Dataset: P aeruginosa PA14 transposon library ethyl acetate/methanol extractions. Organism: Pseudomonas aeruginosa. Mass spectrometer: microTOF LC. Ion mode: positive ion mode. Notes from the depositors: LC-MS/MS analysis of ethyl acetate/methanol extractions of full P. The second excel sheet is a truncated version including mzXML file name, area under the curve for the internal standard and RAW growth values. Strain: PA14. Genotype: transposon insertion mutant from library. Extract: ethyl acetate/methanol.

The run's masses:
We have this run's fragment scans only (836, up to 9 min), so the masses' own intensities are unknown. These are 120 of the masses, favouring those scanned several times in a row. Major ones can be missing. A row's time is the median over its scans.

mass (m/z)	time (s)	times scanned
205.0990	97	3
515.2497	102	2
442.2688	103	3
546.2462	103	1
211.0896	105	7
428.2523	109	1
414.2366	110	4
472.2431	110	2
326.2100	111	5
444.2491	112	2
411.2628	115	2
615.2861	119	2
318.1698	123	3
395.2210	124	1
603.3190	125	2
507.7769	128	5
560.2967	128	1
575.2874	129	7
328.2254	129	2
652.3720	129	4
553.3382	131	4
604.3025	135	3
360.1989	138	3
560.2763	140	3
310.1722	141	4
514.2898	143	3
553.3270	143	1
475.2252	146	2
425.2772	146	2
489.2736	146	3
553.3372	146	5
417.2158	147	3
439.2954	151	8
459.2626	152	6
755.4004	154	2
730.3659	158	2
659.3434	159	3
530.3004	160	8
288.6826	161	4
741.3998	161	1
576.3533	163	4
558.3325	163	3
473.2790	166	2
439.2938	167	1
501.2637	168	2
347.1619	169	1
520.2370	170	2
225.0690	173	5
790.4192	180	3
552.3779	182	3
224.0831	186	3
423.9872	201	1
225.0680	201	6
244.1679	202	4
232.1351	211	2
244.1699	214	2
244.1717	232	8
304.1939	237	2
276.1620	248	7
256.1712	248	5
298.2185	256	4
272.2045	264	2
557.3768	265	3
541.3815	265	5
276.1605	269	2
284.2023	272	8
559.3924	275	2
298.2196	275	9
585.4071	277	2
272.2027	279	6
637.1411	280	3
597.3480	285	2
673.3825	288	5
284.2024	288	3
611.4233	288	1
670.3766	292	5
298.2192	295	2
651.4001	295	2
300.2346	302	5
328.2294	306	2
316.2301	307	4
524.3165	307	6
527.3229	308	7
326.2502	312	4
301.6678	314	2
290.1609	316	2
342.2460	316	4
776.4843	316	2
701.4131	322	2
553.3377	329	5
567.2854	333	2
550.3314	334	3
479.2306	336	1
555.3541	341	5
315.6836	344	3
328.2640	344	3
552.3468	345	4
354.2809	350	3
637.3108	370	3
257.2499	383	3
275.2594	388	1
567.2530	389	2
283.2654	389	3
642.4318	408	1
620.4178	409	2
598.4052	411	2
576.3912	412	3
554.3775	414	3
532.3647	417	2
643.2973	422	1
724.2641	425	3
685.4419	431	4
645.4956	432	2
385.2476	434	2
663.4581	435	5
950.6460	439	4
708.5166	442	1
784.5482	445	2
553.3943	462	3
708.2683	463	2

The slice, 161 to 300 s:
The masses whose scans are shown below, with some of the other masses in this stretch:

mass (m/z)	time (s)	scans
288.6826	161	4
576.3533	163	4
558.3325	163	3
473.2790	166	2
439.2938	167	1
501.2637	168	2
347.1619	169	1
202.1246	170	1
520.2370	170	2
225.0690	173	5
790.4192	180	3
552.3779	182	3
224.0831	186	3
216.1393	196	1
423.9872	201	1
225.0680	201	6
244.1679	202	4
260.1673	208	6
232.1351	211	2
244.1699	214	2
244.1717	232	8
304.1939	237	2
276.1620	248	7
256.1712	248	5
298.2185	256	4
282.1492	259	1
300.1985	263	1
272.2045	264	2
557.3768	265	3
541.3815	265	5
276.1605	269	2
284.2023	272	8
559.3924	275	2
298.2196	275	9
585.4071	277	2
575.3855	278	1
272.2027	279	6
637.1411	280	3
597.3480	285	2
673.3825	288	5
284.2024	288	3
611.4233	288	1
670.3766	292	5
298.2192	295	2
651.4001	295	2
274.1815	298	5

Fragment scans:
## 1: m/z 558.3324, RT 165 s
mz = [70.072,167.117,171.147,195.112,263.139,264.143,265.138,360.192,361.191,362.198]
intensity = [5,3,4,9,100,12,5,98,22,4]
Likely CC(C)C(N)C(=O)NC(C(=O)N1CCCC1C(=O)N1CCCC1C(=O)NC(Cc1ccccc1)C(=O)O)C(C)C or a close isomer (C29H43N5O6, [M+H]+). Class: Polypeptides.
Peak formulas, by exact mass:
195.112: C10H15N2O2+
263.139: C14H19N2O3+
265.138: C10H21N2O6+
360.192: C19H26N3O4+
361.191: C18H25N4O4+

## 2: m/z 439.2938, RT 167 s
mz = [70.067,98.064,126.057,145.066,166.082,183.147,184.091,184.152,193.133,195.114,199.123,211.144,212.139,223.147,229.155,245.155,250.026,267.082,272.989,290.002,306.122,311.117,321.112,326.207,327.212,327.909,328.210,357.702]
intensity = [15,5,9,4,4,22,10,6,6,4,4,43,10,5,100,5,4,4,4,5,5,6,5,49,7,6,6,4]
Ion formula probably C22H39N4O5+.
Peak formulas, by exact mass:
70.067: C4H8N+
166.082: C4H12N3O4+
183.147: C10H19N2O+
184.091: C4H14N3O5+
193.133: C11H17N2O+
199.123: C13H15N2+
211.144: C11H19N2O2+
212.139: C10H18N3O2+
223.147: C17H19+
229.155: C11H21N2O3+
245.155: C16H21O2+
326.207: C16H28N3O4+
Possible structures for C22H38N4O5 [M+H]+ (probability):
CC(C)CC(N)C(=O)N1CCCC1C(=O)N1CCCC1C(=O)NC(CC(C)C)C(=O)O: 6%
CCC(C)C(N)C(=O)N1CCCC1C(=O)N1CCCC1C(=O)NC(C(=O)O)C(C)CC (in silico): 4%
CCC(C)C(N)C(=O)N1CCCC1C(=O)N1CCCC1C(=O)NC(CC(C)C)C(=O)O (in silico): 3%
something else: 87%

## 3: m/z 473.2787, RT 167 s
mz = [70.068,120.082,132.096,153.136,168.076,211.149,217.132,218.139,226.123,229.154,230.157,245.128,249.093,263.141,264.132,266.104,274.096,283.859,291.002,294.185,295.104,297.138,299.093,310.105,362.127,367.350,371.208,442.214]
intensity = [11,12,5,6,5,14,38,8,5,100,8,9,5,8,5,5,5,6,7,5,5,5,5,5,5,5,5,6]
Ion C25H37N4O5+, likely [M+H]+ of C25H36N4O5; structure open. Class: Polypeptides. A better scan would help confirm this.
Peak formulas, by exact mass:
120.082: C8H10N+
168.076: C7H10N3O2+
211.149: C16H19+
217.132: C13H17N2O+
218.139: C10H20NO4+
226.123: C15H16NO+
229.154: C11H21N2O3+
245.128: C14H17N2O2+
249.093: C17H13O2+
264.132: C13H18N3O3+
266.104: C13H16NO5+
294.185: C20H24NO+
295.104: C12H15N4O5+
297.138: C16H17N4O2+
299.093: C17H15O5+
371.208: C20H27N4O3+
Possible structures for C25H36N4O5 [M+H]+ (probability):
CCC(C)C(NC(=O)C1CCCN1C(=O)C(Cc1ccccc1)NC(=O)C1CCCN1)C(=O)O (in silico): 15%
CC(C)CC(NC(=O)C1CCCN1C(=O)C(Cc1ccccc1)NC(=O)C1CCCN1)C(=O)O (in silico): 3%
something else: 82%

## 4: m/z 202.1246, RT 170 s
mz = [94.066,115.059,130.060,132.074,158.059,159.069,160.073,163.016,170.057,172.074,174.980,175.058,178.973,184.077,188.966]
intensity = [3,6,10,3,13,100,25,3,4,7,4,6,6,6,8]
Ion formula probably C13H16NO+. A better scan would help confirm this.
Peak formulas, by exact mass:
158.059: C10H8NO+ loss of C3H8
172.074: C11H10NO+ loss of C2H6
Possible structures for C13H15NO [M+H]+ (probability):
2-butyl-1H-quinolin-4-one, CCCCc1cc(=O)c2ccccc2[nH]1: 40%
2-(2-methylpropyl)-1H-quinolin-4-one, CC(C)Cc1cc(=O)c2ccccc2[nH]1: 4%
something else: 56%

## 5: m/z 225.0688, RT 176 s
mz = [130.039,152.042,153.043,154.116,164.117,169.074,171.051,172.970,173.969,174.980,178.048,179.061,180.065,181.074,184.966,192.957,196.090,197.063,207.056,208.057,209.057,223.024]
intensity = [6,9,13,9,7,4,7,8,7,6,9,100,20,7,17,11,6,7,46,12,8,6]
[M+H]+ of C13H8N2O2: phenazine-1-carboxylic acid, O=C(O)c1cccc2nc3ccccc3nc12. Class: Diazanaphthalenes. A better scan would help confirm this.
Peak formulas, by exact mass:
179.061: C12H7N2+ loss of CH2O2
181.074: C12H9N2+ loss of CO2
207.056: C13H7N2O+ loss of H2O
Possible structures for C13H8N2O2 [M+H]+ (probability):
phenazine-1-carboxylic acid, O=C(O)c1cccc2nc3ccccc3nc12: 90%
something else: 10%

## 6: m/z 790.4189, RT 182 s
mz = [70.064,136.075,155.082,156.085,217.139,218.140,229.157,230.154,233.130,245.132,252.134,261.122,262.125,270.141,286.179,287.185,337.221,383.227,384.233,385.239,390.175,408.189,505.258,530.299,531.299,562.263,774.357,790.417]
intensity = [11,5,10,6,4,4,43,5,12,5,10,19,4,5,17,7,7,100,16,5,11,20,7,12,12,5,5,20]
Likely CCC(C)C(NC(=O)C1CCCN1C(=O)CNC(=O)C1CCCN1C(=O)C(Cc1ccccc1)NC(=O)C1CCCN1C(=O)C(N)Cc1ccc(O)cc1)C(=O)O or a close isomer (C41H55N7O9, [M+H]+).
Peak formulas, by exact mass:
70.064: C4H8N+
136.075: C8H10NO+
155.082: C7H11N2O2+
230.154: C15H20NO+
245.132: C19H17+
252.134: C12H18N3O3+
270.141: C7H20N5O6+
790.417: C41H56N7O9+ precursor

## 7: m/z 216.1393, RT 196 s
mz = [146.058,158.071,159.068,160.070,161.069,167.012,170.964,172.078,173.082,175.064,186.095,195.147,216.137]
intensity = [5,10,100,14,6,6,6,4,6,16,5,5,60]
[M+H]+ of C14H17NO; best candidate, uncertain: Pseudane V, CCCCCc1cc(=O)c2ccccc2[nH]1. Class: Quinolines and derivatives.
Possible structures for C14H17NO [M+H]+ (probability):
Pseudane V, CCCCCc1cc(=O)c2ccccc2[nH]1: 52%
2-isopentylquinoline-4-one, CC(C)CCc1cc(=O)c2ccccc2[nH]1: 10%
something else: 38%

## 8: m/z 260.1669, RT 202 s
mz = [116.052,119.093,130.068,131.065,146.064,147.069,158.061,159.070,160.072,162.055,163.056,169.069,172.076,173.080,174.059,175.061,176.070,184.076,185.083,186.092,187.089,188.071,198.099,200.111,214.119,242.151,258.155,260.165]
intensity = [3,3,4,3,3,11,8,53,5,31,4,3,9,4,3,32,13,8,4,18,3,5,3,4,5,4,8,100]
Likely calcium adduct ion: CaC15H26N+.

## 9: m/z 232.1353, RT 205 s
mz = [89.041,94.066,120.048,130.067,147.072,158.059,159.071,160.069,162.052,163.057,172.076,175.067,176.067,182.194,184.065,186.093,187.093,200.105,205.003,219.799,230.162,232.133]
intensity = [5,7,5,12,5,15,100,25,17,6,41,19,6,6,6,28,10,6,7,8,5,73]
Ion formula probably C14H18NO2+. A better scan would help confirm this. Some main peaks are unassigned, so the spectrum may be mixed.

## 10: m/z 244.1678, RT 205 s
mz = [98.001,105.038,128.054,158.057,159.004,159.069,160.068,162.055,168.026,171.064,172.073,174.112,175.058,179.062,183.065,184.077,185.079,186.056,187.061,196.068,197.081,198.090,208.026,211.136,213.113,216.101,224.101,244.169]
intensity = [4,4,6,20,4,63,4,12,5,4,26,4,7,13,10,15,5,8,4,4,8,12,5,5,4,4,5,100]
Ion formula probably C16H22NO+.

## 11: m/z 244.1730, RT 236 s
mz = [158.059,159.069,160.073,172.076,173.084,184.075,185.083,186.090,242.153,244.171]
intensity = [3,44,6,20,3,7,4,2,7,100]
[M+H]+ of C16H21NO; best candidate, uncertain: HHQ, CCCCCCCc1cc(=O)c2ccccc2[nH]1. A better scan would help confirm this.
Peak formulas, by exact mass:
158.059: C10H8NO+ loss of C6H14
172.076: C11H10NO+ loss of C5H12
186.090: C12H12NO+ loss of C4H10
244.171: C16H22NO+ precursor
Possible structures for C16H21NO [M+H]+ (probability):
HHQ, CCCCCCCc1cc(=O)c2ccccc2[nH]1: 65%
something else: 35%

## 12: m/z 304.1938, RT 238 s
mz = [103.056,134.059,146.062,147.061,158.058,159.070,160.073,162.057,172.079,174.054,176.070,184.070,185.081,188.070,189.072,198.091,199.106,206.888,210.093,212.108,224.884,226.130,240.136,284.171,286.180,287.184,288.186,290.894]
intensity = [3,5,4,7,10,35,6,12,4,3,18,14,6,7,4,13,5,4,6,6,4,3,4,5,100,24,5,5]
Ion formula probably C18H26NO3+.
Peak formulas, by exact mass:
134.059: C8H8NO+
176.070: C10H10NO2+
188.070: C11H10NO2+
286.180: C18H24NO2+ loss of H2O

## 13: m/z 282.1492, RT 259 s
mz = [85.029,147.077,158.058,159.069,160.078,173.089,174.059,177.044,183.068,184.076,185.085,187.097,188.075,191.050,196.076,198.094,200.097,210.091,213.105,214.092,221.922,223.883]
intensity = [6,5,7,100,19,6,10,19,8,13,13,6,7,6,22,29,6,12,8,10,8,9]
Ion formula probably C18H20NO2+. A better scan would help confirm this.
Peak formulas, by exact mass:
85.029: C4H5O2+
158.058: C10H8NO+
184.076: C12H10NO+ loss of C6H10O
196.076: C13H10NO+ loss of C5H10O
210.091: C14H12NO+ loss of C4H8O

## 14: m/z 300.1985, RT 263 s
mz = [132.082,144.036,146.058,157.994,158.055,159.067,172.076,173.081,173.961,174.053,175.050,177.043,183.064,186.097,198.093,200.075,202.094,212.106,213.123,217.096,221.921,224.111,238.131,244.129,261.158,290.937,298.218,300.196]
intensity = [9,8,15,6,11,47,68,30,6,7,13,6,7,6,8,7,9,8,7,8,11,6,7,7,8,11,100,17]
Ion formula probably C19H26NO2+.

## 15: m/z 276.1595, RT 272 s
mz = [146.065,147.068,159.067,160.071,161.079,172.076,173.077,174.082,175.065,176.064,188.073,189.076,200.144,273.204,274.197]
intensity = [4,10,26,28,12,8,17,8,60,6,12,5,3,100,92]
Ion formula probably C16H22NO3+. Some main peaks are unassigned, so the spectrum may be mixed.

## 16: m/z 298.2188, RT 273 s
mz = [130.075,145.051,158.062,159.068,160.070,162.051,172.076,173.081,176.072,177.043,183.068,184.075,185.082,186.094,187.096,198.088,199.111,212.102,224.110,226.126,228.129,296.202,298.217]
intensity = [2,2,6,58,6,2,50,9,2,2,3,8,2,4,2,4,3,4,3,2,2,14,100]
[M+H]+ of C20H27NO; a weak lead is CCCCCCCCC=CCc1cc(=O)c2ccccc2[nH]1 or something close to it. Class: Quinolines and derivatives.
Peak formulas, by exact mass:
158.062: C10H8NO+
172.076: C11H10NO+
184.075: C12H10NO+
199.111: C14H15O+ loss of C6H13N
298.217: C20H28NO+ precursor

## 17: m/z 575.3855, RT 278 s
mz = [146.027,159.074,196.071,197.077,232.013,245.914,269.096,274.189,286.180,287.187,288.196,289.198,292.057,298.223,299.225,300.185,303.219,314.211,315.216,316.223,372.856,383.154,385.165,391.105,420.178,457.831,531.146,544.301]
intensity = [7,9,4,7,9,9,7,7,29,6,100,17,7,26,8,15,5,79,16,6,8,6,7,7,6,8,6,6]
Ion C36H51N2O4+, likely [2M+H]+ of C18H25NO2; structure open. Class: Quinolines and derivatives. This ion alone may not settle the call.
Peak formulas, by exact mass:
269.096: C20H13O+
286.180: C18H24NO2+
288.196: C18H26NO2+
292.057: C17H10NO4+
314.211: C20H28NO2+
316.223: C20H30NO2+

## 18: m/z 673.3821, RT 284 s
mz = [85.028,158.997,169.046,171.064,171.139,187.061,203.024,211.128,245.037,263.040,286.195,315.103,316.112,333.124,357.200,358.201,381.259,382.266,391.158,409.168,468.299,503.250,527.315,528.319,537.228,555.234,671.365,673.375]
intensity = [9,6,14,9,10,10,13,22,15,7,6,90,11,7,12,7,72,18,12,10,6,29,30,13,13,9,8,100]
Ion formula probably C32H58NaO13+. A better scan would help confirm this.
Peak formulas, by exact mass:
85.028: C4H5O2+
169.046: C6H10NaO4+
171.139: C10H19O2+
187.061: C8H11O5+
211.128: C10H20NaO3+
527.315: C26H48NaO9+
673.375: C32H58NaO13+ precursor
Possible structures for C32H58O13 [M+Na]+ (probability):
Rha-Rha-C10-C10, CCCCCCCC(CC(=O)O)OC(=O)CC(CCCCCCC)OC1OC(C)C(O)C(O)C1OC1OC(C)C(O)C(O)C1O: 24%
CC1OC(OC2C(OCCCCCCCCCC(=O)OCCCCCCCCCC(=O)O)OC(C)C(O)C2O)C(O)C(O)C1O: 4%
CCCCCCCC(CC(=O)O)OC(=O)CC(CCCCCCC)OC1OC(C)C(O)C(OC2OC(C)C(O)C(O)C2O)C1O: 3%
something else: 69%

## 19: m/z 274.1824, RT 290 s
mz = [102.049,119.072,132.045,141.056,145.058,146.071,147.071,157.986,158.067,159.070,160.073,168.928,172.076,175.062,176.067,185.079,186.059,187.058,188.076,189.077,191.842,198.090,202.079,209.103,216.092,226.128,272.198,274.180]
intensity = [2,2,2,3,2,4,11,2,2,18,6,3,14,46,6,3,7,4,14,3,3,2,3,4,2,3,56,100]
Ion formula probably C17H24NO2+. A better scan would help confirm this.

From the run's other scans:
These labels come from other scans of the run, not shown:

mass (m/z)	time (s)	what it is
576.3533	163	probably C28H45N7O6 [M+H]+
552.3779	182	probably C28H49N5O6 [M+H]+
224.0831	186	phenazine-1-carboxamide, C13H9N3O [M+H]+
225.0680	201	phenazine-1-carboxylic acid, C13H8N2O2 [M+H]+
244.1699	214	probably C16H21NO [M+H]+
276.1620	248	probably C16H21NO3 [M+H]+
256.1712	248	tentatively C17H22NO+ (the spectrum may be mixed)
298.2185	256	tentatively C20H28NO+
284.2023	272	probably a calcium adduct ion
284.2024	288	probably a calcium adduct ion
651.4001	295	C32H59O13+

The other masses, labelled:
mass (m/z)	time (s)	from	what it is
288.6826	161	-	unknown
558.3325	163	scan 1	likely CC(C)C(N)C(=O)NC(C(=O)N1CCCC1C(=O)N1CCCC1C(=O)NC(Cc1ccccc1)C(=O)O)C(C)C or an isomer, C29H43N5O6 [M+H]+
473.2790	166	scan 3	probably C25H36N4O5 [M+H]+
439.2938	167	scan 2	tentatively C22H39N4O5+
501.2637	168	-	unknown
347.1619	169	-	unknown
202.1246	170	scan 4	tentatively C13H16NO+
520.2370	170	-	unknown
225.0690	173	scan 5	likely phenazine-1-carboxylic acid, C13H8N2O2 [M+H]+
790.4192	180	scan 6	likely CCC(C)C(NC(=O)C1CCCN1C(=O)CNC(=O)C1CCCN1C(=O)C(Cc1ccccc1)NC(=O)C1CCCN1C(=O)C(N)Cc1ccc(O)cc1)C(=O)O or an isomer, C41H55N7O9 [M+H]+
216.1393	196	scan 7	tentatively Pseudane V, C14H17NO [M+H]+
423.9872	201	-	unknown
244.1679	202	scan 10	tentatively C16H22NO+
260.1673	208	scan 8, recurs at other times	probably a calcium adduct ion (perhaps background, or a peak's tail)
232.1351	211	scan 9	tentatively C14H18NO2+ (the spectrum may be mixed)
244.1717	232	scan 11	tentatively HHQ, C16H21NO [M+H]+
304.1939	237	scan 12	tentatively C18H26NO3+
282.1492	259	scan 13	tentatively C18H20NO2+
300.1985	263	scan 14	tentatively C19H26NO2+
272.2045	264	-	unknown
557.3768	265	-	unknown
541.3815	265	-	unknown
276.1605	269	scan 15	tentatively C16H22NO3+ (the spectrum may be mixed)
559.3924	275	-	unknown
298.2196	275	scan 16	tentatively CCCCCCCCC=CCc1cc(=O)c2ccccc2[nH]1 or an isomer, C20H27NO [M+H]+
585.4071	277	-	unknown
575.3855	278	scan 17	probably C18H25NO2 [2M+H]+
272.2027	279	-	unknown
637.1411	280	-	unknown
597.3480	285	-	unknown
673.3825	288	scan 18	tentatively C32H58NaO13+
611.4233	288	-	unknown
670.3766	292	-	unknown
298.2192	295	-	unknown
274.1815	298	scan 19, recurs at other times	tentatively C17H24NO2+ (perhaps background, or a peak's tail)